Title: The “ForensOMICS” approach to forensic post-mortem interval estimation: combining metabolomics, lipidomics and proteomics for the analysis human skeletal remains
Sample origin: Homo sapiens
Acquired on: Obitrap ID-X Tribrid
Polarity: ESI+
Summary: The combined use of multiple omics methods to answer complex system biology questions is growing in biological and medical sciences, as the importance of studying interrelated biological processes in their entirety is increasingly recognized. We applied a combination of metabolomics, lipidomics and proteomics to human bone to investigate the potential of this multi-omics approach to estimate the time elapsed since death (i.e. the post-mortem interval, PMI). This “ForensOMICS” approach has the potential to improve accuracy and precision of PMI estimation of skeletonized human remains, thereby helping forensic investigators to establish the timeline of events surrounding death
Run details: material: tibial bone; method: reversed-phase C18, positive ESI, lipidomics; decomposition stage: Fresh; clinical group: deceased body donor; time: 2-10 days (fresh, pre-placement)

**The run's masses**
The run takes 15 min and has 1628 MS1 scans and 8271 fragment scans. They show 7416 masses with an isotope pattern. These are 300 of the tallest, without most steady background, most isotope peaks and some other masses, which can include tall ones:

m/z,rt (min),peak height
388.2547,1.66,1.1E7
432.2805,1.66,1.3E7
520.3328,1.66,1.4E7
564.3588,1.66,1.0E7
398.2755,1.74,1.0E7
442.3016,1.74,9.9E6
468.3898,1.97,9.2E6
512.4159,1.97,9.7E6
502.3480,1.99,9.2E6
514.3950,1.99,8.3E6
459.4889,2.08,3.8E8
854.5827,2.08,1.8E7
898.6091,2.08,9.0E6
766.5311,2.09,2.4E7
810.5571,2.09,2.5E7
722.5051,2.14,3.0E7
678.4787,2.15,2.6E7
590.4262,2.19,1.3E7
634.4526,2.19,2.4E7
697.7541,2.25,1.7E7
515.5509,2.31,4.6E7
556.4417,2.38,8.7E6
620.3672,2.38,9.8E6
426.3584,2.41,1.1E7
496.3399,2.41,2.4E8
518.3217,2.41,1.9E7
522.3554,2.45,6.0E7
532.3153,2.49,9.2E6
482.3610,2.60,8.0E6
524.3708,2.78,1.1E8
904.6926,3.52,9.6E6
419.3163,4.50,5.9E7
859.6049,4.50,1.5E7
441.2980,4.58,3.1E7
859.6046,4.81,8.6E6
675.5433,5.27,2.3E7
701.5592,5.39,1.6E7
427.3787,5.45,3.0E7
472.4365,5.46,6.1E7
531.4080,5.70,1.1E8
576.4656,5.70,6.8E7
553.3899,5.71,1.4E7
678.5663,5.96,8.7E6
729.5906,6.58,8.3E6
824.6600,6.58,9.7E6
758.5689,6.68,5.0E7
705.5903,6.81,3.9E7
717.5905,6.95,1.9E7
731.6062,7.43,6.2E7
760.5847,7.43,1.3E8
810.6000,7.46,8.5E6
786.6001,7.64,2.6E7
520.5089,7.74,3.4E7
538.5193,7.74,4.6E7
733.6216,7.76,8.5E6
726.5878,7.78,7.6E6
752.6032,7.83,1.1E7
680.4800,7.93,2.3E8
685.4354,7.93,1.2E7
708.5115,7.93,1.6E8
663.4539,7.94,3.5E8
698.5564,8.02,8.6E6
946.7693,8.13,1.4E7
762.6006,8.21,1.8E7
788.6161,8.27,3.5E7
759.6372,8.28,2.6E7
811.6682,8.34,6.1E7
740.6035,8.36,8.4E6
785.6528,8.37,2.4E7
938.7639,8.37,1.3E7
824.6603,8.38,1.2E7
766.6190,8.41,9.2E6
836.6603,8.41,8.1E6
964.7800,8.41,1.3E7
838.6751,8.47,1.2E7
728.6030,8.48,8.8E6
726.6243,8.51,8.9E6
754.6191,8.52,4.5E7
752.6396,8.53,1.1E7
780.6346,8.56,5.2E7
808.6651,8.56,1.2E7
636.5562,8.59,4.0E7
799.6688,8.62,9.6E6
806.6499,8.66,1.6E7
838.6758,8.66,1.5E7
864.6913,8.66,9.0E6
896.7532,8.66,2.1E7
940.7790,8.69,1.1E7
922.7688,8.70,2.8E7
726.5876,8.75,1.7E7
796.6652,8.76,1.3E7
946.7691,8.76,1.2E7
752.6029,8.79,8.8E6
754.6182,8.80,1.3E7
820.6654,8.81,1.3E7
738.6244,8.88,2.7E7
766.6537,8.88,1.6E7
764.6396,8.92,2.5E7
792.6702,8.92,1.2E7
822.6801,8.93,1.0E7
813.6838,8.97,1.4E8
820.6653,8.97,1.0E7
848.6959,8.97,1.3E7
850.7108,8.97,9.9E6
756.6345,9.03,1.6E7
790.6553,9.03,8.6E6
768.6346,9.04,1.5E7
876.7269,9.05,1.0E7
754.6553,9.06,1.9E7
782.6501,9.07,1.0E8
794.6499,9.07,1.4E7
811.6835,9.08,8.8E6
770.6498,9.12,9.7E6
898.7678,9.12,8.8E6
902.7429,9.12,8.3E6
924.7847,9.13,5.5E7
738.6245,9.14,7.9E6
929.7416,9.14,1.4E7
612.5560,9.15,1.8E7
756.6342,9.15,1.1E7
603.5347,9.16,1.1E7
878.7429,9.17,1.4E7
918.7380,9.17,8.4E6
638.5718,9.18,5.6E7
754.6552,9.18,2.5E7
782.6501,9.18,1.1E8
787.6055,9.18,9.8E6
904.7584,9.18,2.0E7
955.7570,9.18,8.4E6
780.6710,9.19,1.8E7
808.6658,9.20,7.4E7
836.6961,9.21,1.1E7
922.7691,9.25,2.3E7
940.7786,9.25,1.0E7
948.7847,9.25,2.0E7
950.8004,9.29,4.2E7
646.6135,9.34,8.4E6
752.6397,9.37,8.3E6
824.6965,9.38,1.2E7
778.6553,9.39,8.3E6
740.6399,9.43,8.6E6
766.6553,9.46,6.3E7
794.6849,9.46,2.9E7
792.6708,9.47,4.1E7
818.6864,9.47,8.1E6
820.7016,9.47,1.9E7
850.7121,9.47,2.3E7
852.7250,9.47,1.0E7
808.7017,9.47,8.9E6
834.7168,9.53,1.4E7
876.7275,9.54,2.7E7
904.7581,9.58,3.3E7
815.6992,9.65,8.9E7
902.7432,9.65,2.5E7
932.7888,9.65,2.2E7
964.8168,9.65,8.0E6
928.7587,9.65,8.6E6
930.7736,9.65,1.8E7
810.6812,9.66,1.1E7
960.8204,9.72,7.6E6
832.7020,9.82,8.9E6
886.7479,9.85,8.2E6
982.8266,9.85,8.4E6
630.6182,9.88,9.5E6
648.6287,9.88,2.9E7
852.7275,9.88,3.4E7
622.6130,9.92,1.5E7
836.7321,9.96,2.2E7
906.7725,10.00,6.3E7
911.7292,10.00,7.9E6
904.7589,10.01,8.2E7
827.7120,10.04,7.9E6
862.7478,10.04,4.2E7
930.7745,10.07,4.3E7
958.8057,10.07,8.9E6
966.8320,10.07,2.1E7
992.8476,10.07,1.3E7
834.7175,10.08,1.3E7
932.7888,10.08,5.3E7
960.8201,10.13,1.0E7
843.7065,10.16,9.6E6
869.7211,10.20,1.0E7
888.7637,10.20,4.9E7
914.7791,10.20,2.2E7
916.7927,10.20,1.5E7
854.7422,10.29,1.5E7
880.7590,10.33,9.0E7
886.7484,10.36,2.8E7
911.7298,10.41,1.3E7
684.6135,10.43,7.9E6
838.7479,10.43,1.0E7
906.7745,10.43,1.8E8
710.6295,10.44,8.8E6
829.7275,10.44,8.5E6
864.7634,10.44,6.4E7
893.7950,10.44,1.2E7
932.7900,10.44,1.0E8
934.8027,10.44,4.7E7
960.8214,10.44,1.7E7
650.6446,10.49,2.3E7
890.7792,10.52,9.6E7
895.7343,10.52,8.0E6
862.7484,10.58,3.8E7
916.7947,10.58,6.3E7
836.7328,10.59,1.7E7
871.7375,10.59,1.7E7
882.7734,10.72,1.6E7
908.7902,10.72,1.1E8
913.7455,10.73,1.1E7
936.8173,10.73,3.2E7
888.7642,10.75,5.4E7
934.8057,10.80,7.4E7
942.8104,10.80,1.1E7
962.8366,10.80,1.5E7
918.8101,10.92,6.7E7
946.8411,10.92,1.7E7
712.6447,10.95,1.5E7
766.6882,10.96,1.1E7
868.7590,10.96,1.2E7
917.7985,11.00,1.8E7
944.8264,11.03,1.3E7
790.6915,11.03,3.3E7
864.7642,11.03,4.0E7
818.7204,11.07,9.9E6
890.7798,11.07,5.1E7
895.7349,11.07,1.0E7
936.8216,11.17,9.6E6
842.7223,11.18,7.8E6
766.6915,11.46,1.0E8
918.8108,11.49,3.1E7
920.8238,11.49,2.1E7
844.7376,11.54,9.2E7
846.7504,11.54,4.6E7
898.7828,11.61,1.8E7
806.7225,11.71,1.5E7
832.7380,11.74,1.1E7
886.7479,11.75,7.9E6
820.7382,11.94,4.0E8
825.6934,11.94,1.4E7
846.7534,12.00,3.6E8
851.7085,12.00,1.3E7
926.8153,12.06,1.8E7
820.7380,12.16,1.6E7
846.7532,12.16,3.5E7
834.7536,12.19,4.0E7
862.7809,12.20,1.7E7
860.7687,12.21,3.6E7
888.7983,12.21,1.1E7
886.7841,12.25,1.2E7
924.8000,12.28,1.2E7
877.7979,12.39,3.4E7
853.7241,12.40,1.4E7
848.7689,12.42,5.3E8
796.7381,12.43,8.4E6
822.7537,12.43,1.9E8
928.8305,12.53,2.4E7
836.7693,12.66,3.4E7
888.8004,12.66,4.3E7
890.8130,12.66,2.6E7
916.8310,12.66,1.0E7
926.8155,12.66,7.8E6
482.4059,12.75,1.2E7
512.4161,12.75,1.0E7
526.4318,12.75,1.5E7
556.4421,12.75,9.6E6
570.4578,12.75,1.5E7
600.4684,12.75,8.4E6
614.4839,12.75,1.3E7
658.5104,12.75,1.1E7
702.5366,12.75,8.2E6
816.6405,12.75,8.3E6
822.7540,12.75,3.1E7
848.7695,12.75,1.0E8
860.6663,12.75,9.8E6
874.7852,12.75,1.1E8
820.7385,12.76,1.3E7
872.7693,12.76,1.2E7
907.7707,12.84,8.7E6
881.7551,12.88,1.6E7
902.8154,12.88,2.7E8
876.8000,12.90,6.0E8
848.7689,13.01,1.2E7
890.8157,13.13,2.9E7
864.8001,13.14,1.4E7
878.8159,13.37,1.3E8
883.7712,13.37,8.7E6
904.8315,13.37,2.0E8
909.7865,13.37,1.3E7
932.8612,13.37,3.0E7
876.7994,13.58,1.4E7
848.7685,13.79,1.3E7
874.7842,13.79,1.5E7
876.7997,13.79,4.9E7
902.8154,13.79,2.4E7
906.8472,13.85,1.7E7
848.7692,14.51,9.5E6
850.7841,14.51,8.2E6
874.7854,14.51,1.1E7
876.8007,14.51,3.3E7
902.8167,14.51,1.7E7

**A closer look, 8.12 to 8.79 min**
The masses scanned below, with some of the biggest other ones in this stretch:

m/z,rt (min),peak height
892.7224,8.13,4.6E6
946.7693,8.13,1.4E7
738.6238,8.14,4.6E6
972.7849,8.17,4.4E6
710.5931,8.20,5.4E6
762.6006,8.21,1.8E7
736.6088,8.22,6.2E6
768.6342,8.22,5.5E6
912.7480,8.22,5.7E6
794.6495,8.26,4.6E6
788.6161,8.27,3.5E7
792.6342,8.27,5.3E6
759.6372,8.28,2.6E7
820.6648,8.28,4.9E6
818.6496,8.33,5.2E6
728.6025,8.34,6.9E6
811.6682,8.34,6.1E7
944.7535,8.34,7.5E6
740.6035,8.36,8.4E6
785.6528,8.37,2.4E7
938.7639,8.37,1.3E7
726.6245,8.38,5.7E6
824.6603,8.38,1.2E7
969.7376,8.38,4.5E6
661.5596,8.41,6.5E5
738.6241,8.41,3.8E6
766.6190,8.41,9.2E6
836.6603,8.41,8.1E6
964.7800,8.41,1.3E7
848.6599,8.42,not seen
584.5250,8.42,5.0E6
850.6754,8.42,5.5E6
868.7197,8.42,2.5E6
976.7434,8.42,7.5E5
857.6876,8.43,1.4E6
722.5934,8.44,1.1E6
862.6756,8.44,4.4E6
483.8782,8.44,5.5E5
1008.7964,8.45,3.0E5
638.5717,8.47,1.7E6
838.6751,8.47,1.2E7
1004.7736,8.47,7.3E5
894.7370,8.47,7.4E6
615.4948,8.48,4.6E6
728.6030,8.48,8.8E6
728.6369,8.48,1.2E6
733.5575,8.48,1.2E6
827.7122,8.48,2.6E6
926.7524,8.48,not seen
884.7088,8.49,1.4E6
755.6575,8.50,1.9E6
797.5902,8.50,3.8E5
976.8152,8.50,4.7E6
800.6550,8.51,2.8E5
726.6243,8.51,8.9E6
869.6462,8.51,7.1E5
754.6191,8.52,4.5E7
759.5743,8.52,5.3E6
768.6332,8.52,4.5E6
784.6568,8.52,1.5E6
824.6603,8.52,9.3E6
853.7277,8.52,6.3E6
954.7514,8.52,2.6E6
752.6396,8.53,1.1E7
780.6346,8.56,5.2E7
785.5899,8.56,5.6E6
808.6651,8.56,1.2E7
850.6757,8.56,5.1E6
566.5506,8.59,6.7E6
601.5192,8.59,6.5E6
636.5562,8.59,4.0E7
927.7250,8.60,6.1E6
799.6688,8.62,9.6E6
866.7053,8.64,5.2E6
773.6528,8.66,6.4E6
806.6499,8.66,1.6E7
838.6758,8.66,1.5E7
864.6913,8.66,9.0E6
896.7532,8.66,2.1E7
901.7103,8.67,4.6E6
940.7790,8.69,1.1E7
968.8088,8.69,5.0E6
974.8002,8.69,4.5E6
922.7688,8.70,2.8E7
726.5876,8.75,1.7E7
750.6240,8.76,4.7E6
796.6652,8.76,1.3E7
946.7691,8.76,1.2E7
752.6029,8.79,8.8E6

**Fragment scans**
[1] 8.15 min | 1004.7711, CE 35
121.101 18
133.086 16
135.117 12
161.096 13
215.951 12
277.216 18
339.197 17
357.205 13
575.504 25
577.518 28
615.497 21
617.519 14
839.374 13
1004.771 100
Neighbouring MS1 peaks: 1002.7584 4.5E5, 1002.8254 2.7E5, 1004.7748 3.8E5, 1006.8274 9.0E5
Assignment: By mass alone: 135.117 C10H15+, 121.101 C9H13+.

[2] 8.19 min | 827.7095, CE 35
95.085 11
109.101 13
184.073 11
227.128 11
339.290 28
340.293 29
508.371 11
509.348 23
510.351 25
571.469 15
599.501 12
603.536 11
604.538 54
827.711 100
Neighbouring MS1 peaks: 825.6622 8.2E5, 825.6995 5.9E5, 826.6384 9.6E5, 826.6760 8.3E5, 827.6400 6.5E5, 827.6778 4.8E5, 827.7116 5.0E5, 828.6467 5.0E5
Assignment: Tentative composition C48H95N2O8+. This ion alone may not settle the call. The spectrum may be mixed.
Annotated peaks: 827.711 precursor | 571.469 C32H63N2O6+ | 339.290 C21H39O3+ | 227.128 C12H19O4+ | 109.101 C8H13+ | 95.085 C7H11+

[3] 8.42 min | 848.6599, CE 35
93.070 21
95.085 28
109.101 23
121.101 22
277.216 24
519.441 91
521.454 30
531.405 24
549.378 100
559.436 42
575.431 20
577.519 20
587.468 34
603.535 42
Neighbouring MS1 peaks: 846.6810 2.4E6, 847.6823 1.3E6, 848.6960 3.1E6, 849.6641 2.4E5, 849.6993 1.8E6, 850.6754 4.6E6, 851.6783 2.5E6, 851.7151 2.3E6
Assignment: By mass alone: 121.101 C9H13+, 109.101 C8H13+, 95.085 C7H11+, 93.070 C7H9+.

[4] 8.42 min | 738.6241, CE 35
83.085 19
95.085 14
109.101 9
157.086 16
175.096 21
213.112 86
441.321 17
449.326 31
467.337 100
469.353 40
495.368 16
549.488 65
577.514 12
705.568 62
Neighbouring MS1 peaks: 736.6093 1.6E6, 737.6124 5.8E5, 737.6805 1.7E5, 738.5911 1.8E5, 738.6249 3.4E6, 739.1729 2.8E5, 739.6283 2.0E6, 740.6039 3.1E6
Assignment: Tentative composition C44H84NO7+. This ion alone may not settle the call.
Annotated peaks: 549.488 C35H65O4+ (loss of C9H19NO3) | 495.368 C29H51O6+ | 469.353 C27H49O6+ | 467.337 C27H47O6+ | 441.321 C25H45O6+ | 213.112 C11H17O4+ | 175.096 C8H15O4+ | 157.086 C8H13O3+ | 109.101 C8H13+ | 95.085 C7H11+ | 83.085 C6H11+

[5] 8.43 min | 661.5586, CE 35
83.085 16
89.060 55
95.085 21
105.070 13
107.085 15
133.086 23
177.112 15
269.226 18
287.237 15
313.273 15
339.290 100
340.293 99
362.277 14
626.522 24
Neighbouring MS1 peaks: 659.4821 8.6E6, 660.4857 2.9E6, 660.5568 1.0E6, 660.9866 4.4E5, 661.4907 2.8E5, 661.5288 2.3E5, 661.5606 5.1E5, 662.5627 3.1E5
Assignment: Tentative composition C41H74NO5+. The spectrum may be mixed.

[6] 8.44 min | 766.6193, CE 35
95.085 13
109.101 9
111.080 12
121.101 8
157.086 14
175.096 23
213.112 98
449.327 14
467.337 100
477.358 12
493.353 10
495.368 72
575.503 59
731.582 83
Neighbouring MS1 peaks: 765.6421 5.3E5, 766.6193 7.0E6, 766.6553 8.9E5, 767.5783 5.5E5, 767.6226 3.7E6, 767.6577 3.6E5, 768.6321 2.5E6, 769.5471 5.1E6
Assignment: Ion C45H84NO8+, likely [M+NH4]+ of C45H80O8; structure open.
Annotated peaks: 731.582 C45H79O7+ (loss of H2O + NH3) | 575.503 C37H67O4+ (loss of C8H17NO4) | 495.368 C29H51O6+ | 493.353 C29H49O6+ | 477.358 C29H49O5+ | 467.337 C27H47O6+ | 449.327 C27H45O5+ | 213.112 C11H17O4+ | 175.096 C8H15O4+ | 157.086 C8H13O3+ | 121.101 C9H13+ | 111.080 C7H11O+ | 109.101 C8H13+ | 95.085 C7H11+

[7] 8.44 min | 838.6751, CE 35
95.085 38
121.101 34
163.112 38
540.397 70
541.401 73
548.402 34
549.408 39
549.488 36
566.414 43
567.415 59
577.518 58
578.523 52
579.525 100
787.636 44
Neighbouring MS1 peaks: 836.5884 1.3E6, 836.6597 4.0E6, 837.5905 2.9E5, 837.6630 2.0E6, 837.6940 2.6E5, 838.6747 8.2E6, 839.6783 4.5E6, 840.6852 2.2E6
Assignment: The ion is C49H92NO9+. A better scan would help confirm this.
Annotated peaks: 577.518 C37H69O4+ | 549.488 C35H65O4+ | 163.112 C11H15O+ | 121.101 C9H13+ | 95.085 C7H11+

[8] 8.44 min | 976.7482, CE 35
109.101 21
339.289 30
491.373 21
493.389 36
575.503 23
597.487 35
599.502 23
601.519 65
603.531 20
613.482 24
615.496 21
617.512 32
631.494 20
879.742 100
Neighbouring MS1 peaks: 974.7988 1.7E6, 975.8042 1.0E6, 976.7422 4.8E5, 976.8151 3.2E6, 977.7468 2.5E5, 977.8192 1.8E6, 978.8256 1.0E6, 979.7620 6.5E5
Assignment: By mass alone: 109.101 C8H13+. The spectrum may be mixed.

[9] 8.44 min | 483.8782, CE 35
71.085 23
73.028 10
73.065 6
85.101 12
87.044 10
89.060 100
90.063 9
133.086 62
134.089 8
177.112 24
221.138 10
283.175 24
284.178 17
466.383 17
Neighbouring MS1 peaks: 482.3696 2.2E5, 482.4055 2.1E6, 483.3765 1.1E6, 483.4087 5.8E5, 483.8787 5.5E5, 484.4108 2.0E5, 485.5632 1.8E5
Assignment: By mass alone: 89.060 C4H9O2+, 87.044 C4H7O2+, 85.101 C6H13+, 73.065 C4H9O+, 73.028 C3H5O2+, 71.085 C5H11+. Commonly read as 89.060 (polyethylene glycol unit), though other structures fit. The spectrum may be mixed.

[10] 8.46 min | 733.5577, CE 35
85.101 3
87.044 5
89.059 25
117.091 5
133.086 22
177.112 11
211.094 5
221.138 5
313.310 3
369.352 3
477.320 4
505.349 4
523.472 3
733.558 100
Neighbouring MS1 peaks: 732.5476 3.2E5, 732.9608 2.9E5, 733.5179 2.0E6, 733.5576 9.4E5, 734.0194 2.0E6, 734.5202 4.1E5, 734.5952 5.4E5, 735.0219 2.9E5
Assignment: Tentative composition C42H78NaO8+. The spectrum may be mixed.
Annotated peaks: 733.558 precursor | 523.472 C33H63O4+ | 505.349 C28H50NaO6+ | 369.352 C27H45+ | 313.310 C20H41O2+ | 211.094 C9H16NaO4+ | 117.091 C6H13O2+ | 87.044 C4H7O2+ | 85.101 C6H13+

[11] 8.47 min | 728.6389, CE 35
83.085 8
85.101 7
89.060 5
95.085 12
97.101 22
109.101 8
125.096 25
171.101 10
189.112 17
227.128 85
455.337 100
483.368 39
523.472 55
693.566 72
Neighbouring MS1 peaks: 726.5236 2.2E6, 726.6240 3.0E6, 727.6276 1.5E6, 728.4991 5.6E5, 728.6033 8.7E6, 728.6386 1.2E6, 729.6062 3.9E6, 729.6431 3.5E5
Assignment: Tentative composition C43H86NO7+. The spectrum may be mixed.
Annotated peaks: 523.472 C33H63O4+ | 227.128 C12H19O4+ | 189.112 C9H17O4+ | 171.101 C9H15O3+ | 125.096 C8H13O+ | 109.101 C8H13+ | 97.101 C7H13+ | 95.085 C7H11+ | 85.101 C6H13+ | 83.085 C6H11+

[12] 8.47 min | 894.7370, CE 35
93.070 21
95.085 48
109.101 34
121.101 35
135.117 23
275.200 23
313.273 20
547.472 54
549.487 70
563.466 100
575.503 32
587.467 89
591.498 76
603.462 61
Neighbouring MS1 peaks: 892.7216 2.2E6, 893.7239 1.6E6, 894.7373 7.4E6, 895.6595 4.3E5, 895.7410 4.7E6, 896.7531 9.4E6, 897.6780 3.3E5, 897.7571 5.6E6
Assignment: By mass alone: 135.117 C10H15+, 121.101 C9H13+, 109.101 C8H13+, 95.085 C7H11+, 93.070 C7H9+.

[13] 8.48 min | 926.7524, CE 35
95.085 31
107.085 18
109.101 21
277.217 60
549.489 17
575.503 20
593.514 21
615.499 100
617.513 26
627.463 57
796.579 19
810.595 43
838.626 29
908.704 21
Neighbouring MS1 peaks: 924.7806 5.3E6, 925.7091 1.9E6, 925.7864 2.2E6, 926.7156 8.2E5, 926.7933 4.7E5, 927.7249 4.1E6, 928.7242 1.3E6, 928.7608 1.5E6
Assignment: By mass alone: 109.101 C8H13+, 107.085 C8H11+, 95.085 C7H11+.

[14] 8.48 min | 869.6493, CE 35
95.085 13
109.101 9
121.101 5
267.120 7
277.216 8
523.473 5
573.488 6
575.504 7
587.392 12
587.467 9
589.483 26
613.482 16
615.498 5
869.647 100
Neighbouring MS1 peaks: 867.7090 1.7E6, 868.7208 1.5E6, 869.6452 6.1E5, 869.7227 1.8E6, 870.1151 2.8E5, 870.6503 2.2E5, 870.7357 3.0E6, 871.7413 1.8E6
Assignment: Ion C51H90NaO9+, likely [M+Na]+ of C51H90O9; structure open. Likely class: Glycerolipids. The spectrum may be mixed.
Annotated peaks: 869.647 precursor | 615.498 C39H67O5+ | 613.482 C39H65O5+ | 589.483 C37H65O5+ | 587.467 C37H63O5+ | 575.504 C37H67O4+ | 573.488 C37H65O4+ | 523.473 C33H63O4+ | 277.216 C18H29O2+ | 267.120 C12H20NaO5+ | 121.101 C9H13+ | 109.101 C8H13+ | 95.085 C7H11+

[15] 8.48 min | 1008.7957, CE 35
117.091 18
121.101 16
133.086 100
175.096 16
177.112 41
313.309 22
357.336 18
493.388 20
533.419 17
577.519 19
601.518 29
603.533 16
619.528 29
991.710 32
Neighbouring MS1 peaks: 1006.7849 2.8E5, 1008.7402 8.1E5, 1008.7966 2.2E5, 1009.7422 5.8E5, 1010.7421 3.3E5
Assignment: By mass alone: 121.101 C9H13+, 117.091 C6H13O2+. The spectrum may be mixed.

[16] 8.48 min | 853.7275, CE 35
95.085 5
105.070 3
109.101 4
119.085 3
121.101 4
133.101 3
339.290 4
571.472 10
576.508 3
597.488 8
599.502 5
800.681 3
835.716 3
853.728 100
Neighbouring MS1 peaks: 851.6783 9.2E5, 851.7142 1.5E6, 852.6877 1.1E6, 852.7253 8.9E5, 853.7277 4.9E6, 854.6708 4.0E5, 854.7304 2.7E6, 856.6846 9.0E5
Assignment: Ion C55H97O6+, likely [M+H]+ of C55H96O6; structure open.
Annotated peaks: 853.728 precursor | 835.716 C55H95O5+ (loss of H2O) | 599.502 C39H67O4+ | 597.488 C39H65O4+ | 571.472 C37H63O4+ | 121.101 C9H13+ | 119.085 C9H11+ | 109.101 C8H13+ | 105.070 C8H9+ | 95.085 C7H11+

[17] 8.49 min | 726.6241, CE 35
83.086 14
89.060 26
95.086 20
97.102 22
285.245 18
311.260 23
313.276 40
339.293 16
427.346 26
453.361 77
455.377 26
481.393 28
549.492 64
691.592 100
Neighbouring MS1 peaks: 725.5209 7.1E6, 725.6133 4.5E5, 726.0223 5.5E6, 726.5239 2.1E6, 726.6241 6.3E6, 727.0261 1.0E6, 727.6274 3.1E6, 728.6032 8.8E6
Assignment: Tentative composition C43H84NO7+. The spectrum may be mixed.

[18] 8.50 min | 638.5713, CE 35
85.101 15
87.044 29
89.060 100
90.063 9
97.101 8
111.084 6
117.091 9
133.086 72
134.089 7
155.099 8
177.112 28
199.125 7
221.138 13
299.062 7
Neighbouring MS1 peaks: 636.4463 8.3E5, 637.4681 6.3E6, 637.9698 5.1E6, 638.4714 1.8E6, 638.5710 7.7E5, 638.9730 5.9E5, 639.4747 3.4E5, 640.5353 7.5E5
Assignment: Ion C39H76NO5+, likely [M+NH4]+ of C39H72O5; structure open. The spectrum may be mixed.
Annotated peaks: 117.091 C6H13O2+ | 97.101 C7H13+ | 87.044 C4H7O2+ | 85.101 C6H13+

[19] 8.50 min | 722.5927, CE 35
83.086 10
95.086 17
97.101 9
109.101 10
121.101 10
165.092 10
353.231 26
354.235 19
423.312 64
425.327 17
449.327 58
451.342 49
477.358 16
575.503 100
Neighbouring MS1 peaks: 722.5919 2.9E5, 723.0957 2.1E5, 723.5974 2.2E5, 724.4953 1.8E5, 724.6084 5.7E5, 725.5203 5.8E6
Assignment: Tentative composition C43H80NO7+. This ion alone may not settle the call.
Annotated peaks: 575.503 C37H67O4+ (loss of C6H13NO3) | 477.358 C29H49O5+ | 451.342 C27H47O5+ | 449.327 C27H45O5+ | 425.327 C25H45O5+ | 354.235 C27H30+• | 353.231 C20H33O5+ | 165.092 C10H13O2+ | 121.101 C9H13+ | 109.101 C8H13+ | 97.101 C7H13+ | 95.086 C7H11+ | 83.086 C6H11+

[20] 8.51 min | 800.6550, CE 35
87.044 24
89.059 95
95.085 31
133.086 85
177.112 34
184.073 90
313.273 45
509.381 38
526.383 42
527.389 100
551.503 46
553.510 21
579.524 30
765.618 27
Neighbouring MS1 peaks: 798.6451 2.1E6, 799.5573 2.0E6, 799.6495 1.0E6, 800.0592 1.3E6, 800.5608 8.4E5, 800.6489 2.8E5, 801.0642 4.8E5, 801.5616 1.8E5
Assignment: By mass alone: 95.085 C7H11+, 89.059 C4H9O2+, 87.044 C4H7O2+. Commonly read as 89.059 (polyethylene glycol unit), though other structures fit. The spectrum may be mixed.

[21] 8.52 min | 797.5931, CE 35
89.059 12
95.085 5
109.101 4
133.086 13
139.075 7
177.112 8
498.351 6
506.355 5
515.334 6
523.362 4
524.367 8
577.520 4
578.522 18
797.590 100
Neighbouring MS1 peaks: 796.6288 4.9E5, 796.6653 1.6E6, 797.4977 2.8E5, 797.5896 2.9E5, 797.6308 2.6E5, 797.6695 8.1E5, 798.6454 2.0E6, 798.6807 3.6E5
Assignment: By mass alone: 109.101 C8H13+, 95.085 C7H11+, 89.059 C4H9O2+. Commonly read as 89.059 (polyethylene glycol unit), though other structures fit. The spectrum may be mixed.

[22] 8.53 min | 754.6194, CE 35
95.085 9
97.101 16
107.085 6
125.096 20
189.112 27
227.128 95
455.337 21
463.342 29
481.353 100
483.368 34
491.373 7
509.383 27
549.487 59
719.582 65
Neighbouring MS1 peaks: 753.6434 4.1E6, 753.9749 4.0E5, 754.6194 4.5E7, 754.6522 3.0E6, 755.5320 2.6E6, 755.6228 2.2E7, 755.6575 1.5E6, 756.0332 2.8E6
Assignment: Tentative composition C44H84NO8+.
Annotated peaks: 719.582 C44H79O7+ (loss of H2O + NH3) | 549.487 C35H65O4+ | 509.383 C30H53O6+ | 483.368 C28H51O6+ | 481.353 C28H49O6+ | 455.337 C26H47O6+ | 227.128 C12H19O4+ | 189.112 C9H17O4+ | 125.096 C8H13O+ | 107.085 C8H11+ | 97.101 C7H13+ | 95.085 C7H11+

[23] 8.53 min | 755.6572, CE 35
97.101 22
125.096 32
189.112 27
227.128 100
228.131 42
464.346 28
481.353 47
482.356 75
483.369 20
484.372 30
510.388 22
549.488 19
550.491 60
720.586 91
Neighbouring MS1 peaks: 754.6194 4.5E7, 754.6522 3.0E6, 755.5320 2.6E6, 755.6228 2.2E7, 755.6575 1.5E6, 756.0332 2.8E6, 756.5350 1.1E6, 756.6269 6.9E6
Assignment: By mass alone: 125.096 C8H13O+, 97.101 C7H13+. The spectrum may be mixed.

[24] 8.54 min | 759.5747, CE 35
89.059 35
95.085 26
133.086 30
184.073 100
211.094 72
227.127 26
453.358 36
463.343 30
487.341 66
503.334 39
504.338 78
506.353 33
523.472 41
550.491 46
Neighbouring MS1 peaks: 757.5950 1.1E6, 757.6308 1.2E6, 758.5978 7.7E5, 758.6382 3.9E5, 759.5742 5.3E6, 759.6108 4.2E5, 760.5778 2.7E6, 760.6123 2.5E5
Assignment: By mass alone: 95.085 C7H11+, 89.059 C4H9O2+. Commonly read as 89.059 (polyethylene glycol unit), though other structures fit.

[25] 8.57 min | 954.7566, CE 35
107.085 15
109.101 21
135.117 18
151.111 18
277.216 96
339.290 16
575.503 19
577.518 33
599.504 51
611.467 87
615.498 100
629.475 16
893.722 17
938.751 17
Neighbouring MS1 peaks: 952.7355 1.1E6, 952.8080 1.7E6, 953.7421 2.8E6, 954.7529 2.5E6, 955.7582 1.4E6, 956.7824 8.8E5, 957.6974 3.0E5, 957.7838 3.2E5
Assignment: By mass alone: 151.111 C10H15O+, 135.117 C10H15+, 109.101 C8H13+, 107.085 C8H11+.

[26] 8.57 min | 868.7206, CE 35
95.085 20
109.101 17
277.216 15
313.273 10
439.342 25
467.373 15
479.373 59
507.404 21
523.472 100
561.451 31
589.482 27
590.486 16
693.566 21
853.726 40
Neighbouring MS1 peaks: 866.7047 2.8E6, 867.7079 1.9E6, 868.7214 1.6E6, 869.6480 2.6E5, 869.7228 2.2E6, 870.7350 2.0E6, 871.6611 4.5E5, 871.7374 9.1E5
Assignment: By mass alone: 109.101 C8H13+, 95.085 C7H11+.

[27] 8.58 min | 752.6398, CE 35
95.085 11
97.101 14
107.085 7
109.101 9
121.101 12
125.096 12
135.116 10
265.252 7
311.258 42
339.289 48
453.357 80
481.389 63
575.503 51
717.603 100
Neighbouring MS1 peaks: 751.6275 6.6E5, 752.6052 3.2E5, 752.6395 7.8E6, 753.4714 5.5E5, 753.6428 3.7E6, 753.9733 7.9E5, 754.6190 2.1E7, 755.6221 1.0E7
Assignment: Tentative composition C45H86NO7+.
Annotated peaks: 717.603 C45H81O6+ (loss of H2O + NH3) | 575.503 C37H67O4+ (loss of C8H19NO3) | 481.389 C29H53O5+ | 453.357 C27H49O5+ | 339.289 C21H39O3+ | 311.258 C19H35O3+ | 265.252 C18H33O+ | 135.116 C10H15+ | 125.096 C8H13O+ | 121.101 C9H13+ | 109.101 C8H13+ | 107.085 C8H11+ | 97.101 C7H13+ | 95.085 C7H11+

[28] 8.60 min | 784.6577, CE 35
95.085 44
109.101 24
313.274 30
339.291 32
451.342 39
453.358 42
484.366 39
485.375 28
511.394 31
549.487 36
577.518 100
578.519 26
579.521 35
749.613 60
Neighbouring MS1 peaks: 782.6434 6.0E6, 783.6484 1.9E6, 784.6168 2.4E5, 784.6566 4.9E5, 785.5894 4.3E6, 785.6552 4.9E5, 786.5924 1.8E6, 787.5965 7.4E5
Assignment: A weak lead: HexCer 40:2;O2, C46H87NO8, [M+H]+. The selected precursor is its M+2 isotope peak.

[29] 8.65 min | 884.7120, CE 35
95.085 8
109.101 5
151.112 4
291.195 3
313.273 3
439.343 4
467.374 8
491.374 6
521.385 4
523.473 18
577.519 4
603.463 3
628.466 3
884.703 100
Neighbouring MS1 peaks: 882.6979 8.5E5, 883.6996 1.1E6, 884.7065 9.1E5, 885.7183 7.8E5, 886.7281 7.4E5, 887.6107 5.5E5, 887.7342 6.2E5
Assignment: By mass alone: 151.112 C10H15O+, 109.101 C8H13+, 95.085 C7H11+.

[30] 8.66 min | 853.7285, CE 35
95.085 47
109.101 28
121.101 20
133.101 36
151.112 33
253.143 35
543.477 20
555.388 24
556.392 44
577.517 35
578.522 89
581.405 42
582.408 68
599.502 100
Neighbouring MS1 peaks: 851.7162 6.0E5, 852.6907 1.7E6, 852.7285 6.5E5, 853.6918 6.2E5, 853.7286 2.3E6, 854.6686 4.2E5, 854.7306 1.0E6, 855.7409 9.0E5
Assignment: Tentative composition C55H97O6+.
Annotated peaks: 599.502 C39H67O4+ | 577.517 C37H69O4+ | 543.477 C36H63O3+ | 253.143 C14H21O4+ | 151.112 C10H15O+ | 121.101 C9H13+ | 109.101 C8H13+ | 95.085 C7H11+

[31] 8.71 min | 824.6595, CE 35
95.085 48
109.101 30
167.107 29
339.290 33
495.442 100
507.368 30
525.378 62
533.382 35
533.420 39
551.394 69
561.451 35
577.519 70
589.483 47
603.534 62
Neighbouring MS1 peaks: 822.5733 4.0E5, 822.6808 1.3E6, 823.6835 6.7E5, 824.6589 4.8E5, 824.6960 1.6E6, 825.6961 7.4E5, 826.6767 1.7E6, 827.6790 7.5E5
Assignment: Tentative composition C48H90NO9+. This ion alone may not settle the call. The spectrum may be mixed.
Annotated peaks: 603.534 C39H71O4+ | 589.483 C37H65O5+ | 577.519 C37H69O4+ | 561.451 C35H61O5+ | 551.394 C32H55O7+ | 533.420 C33H57O5+ | 525.378 C30H53O7+ | 507.368 C30H51O6+ | 495.442 C31H59O4+ | 339.290 C21H39O3+ | 167.107 C10H15O2+ | 109.101 C8H13+ | 95.085 C7H11+

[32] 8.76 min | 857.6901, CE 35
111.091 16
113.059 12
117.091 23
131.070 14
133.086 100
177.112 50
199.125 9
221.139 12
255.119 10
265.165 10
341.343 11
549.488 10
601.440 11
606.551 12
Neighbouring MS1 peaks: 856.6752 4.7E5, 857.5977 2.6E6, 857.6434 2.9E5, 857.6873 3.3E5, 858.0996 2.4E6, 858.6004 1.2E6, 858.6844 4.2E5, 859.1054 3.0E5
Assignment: By mass alone: 131.070 C6H11O3+, 117.091 C6H13O2+, 113.059 C6H9O2+, 111.091 C6H11N2+. The spectrum may be mixed.

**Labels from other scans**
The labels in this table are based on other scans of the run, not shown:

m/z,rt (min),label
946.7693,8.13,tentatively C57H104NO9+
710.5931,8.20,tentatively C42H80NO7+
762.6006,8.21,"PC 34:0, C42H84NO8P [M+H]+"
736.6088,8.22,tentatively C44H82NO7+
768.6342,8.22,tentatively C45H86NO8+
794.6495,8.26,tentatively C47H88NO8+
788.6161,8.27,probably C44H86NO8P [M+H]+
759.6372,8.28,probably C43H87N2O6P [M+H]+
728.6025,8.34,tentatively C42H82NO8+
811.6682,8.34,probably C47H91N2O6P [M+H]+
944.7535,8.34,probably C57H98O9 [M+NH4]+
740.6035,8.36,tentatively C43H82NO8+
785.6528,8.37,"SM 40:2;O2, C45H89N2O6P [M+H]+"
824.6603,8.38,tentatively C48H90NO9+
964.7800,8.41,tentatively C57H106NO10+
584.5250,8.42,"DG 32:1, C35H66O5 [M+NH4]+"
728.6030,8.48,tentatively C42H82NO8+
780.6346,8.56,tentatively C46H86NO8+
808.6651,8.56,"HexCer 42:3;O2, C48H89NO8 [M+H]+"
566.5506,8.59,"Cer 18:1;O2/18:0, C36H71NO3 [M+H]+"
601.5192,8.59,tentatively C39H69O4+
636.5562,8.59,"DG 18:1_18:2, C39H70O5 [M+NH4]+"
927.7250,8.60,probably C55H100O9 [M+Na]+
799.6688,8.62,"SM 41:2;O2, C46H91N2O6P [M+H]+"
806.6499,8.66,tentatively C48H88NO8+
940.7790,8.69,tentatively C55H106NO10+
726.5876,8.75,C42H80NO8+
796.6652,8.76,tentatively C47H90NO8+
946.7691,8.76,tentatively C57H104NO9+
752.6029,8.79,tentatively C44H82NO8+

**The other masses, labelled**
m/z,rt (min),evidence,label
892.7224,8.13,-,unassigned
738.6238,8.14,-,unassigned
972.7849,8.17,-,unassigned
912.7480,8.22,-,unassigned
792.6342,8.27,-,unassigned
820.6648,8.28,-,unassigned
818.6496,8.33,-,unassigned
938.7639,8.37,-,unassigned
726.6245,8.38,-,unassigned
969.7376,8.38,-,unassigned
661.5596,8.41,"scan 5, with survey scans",probably an isotope peak of 660.5565
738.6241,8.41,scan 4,tentatively C44H84NO7+
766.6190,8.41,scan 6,probably C45H80O8 [M+NH4]+
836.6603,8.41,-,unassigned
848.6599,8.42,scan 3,unassigned
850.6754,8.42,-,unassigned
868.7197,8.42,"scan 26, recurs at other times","unassigned (perhaps background, or a peak's tail)"
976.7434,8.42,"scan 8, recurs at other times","unassigned (perhaps background, or a peak's tail)"
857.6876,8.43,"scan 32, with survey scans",probably an isotope peak of 856.6840
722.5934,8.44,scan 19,tentatively C43H80NO7+
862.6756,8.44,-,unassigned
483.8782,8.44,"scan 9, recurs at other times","unassigned (perhaps background, or a peak's tail)"
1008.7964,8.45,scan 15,unassigned
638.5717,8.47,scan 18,probably C39H72O5 [M+NH4]+ (the spectrum may be mixed)
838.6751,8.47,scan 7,probably C49H92NO9+
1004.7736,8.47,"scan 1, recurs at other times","unassigned (perhaps background, or a peak's tail)"
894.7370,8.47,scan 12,unassigned
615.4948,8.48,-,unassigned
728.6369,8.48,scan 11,tentatively C43H86NO7+ (the spectrum may be mixed)
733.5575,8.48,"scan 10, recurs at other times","tentatively C42H78NaO8+ (the spectrum may be mixed) (perhaps background, or a peak's tail)"
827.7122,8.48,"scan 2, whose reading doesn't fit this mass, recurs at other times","unassigned (perhaps background, or a peak's tail)"
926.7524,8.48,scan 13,unassigned
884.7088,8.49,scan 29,unassigned
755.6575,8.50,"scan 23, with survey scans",probably an isotope peak of 754.6534
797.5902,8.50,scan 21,unassigned
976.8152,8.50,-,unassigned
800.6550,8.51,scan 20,unassigned
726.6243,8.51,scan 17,tentatively C43H84NO7+ (the spectrum may be mixed)
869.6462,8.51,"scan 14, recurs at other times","probably C51H90O9 [M+Na]+ (the spectrum may be mixed) (perhaps background, or a peak's tail)"
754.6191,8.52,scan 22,tentatively C44H84NO8+
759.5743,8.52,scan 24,unassigned
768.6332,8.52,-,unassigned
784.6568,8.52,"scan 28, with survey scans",probably an isotope peak of 783.6521
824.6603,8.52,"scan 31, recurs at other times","tentatively C48H90NO9+ (the spectrum may be mixed) (perhaps background, or a peak's tail)"
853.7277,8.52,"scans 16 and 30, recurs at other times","probably C55H96O6 [M+H]+ (perhaps background, or a peak's tail)"
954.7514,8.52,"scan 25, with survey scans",probably an isotope peak of 953.7413
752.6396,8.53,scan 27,tentatively C45H86NO7+
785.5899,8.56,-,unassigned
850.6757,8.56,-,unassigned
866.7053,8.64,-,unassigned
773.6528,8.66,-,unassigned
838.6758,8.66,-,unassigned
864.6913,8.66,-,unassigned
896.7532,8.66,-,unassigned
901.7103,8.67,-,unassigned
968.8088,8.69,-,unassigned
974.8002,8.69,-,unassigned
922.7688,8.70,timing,probably [M+NH4]+ of the molecule that gives 927.7250 (C55H100O9)
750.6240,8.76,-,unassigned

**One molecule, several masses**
- At 8.60 min, 2 masses probably come from one molecule, C55H100O9: 927.7250 [M+Na]+ and 922.7688 [M+NH4]+.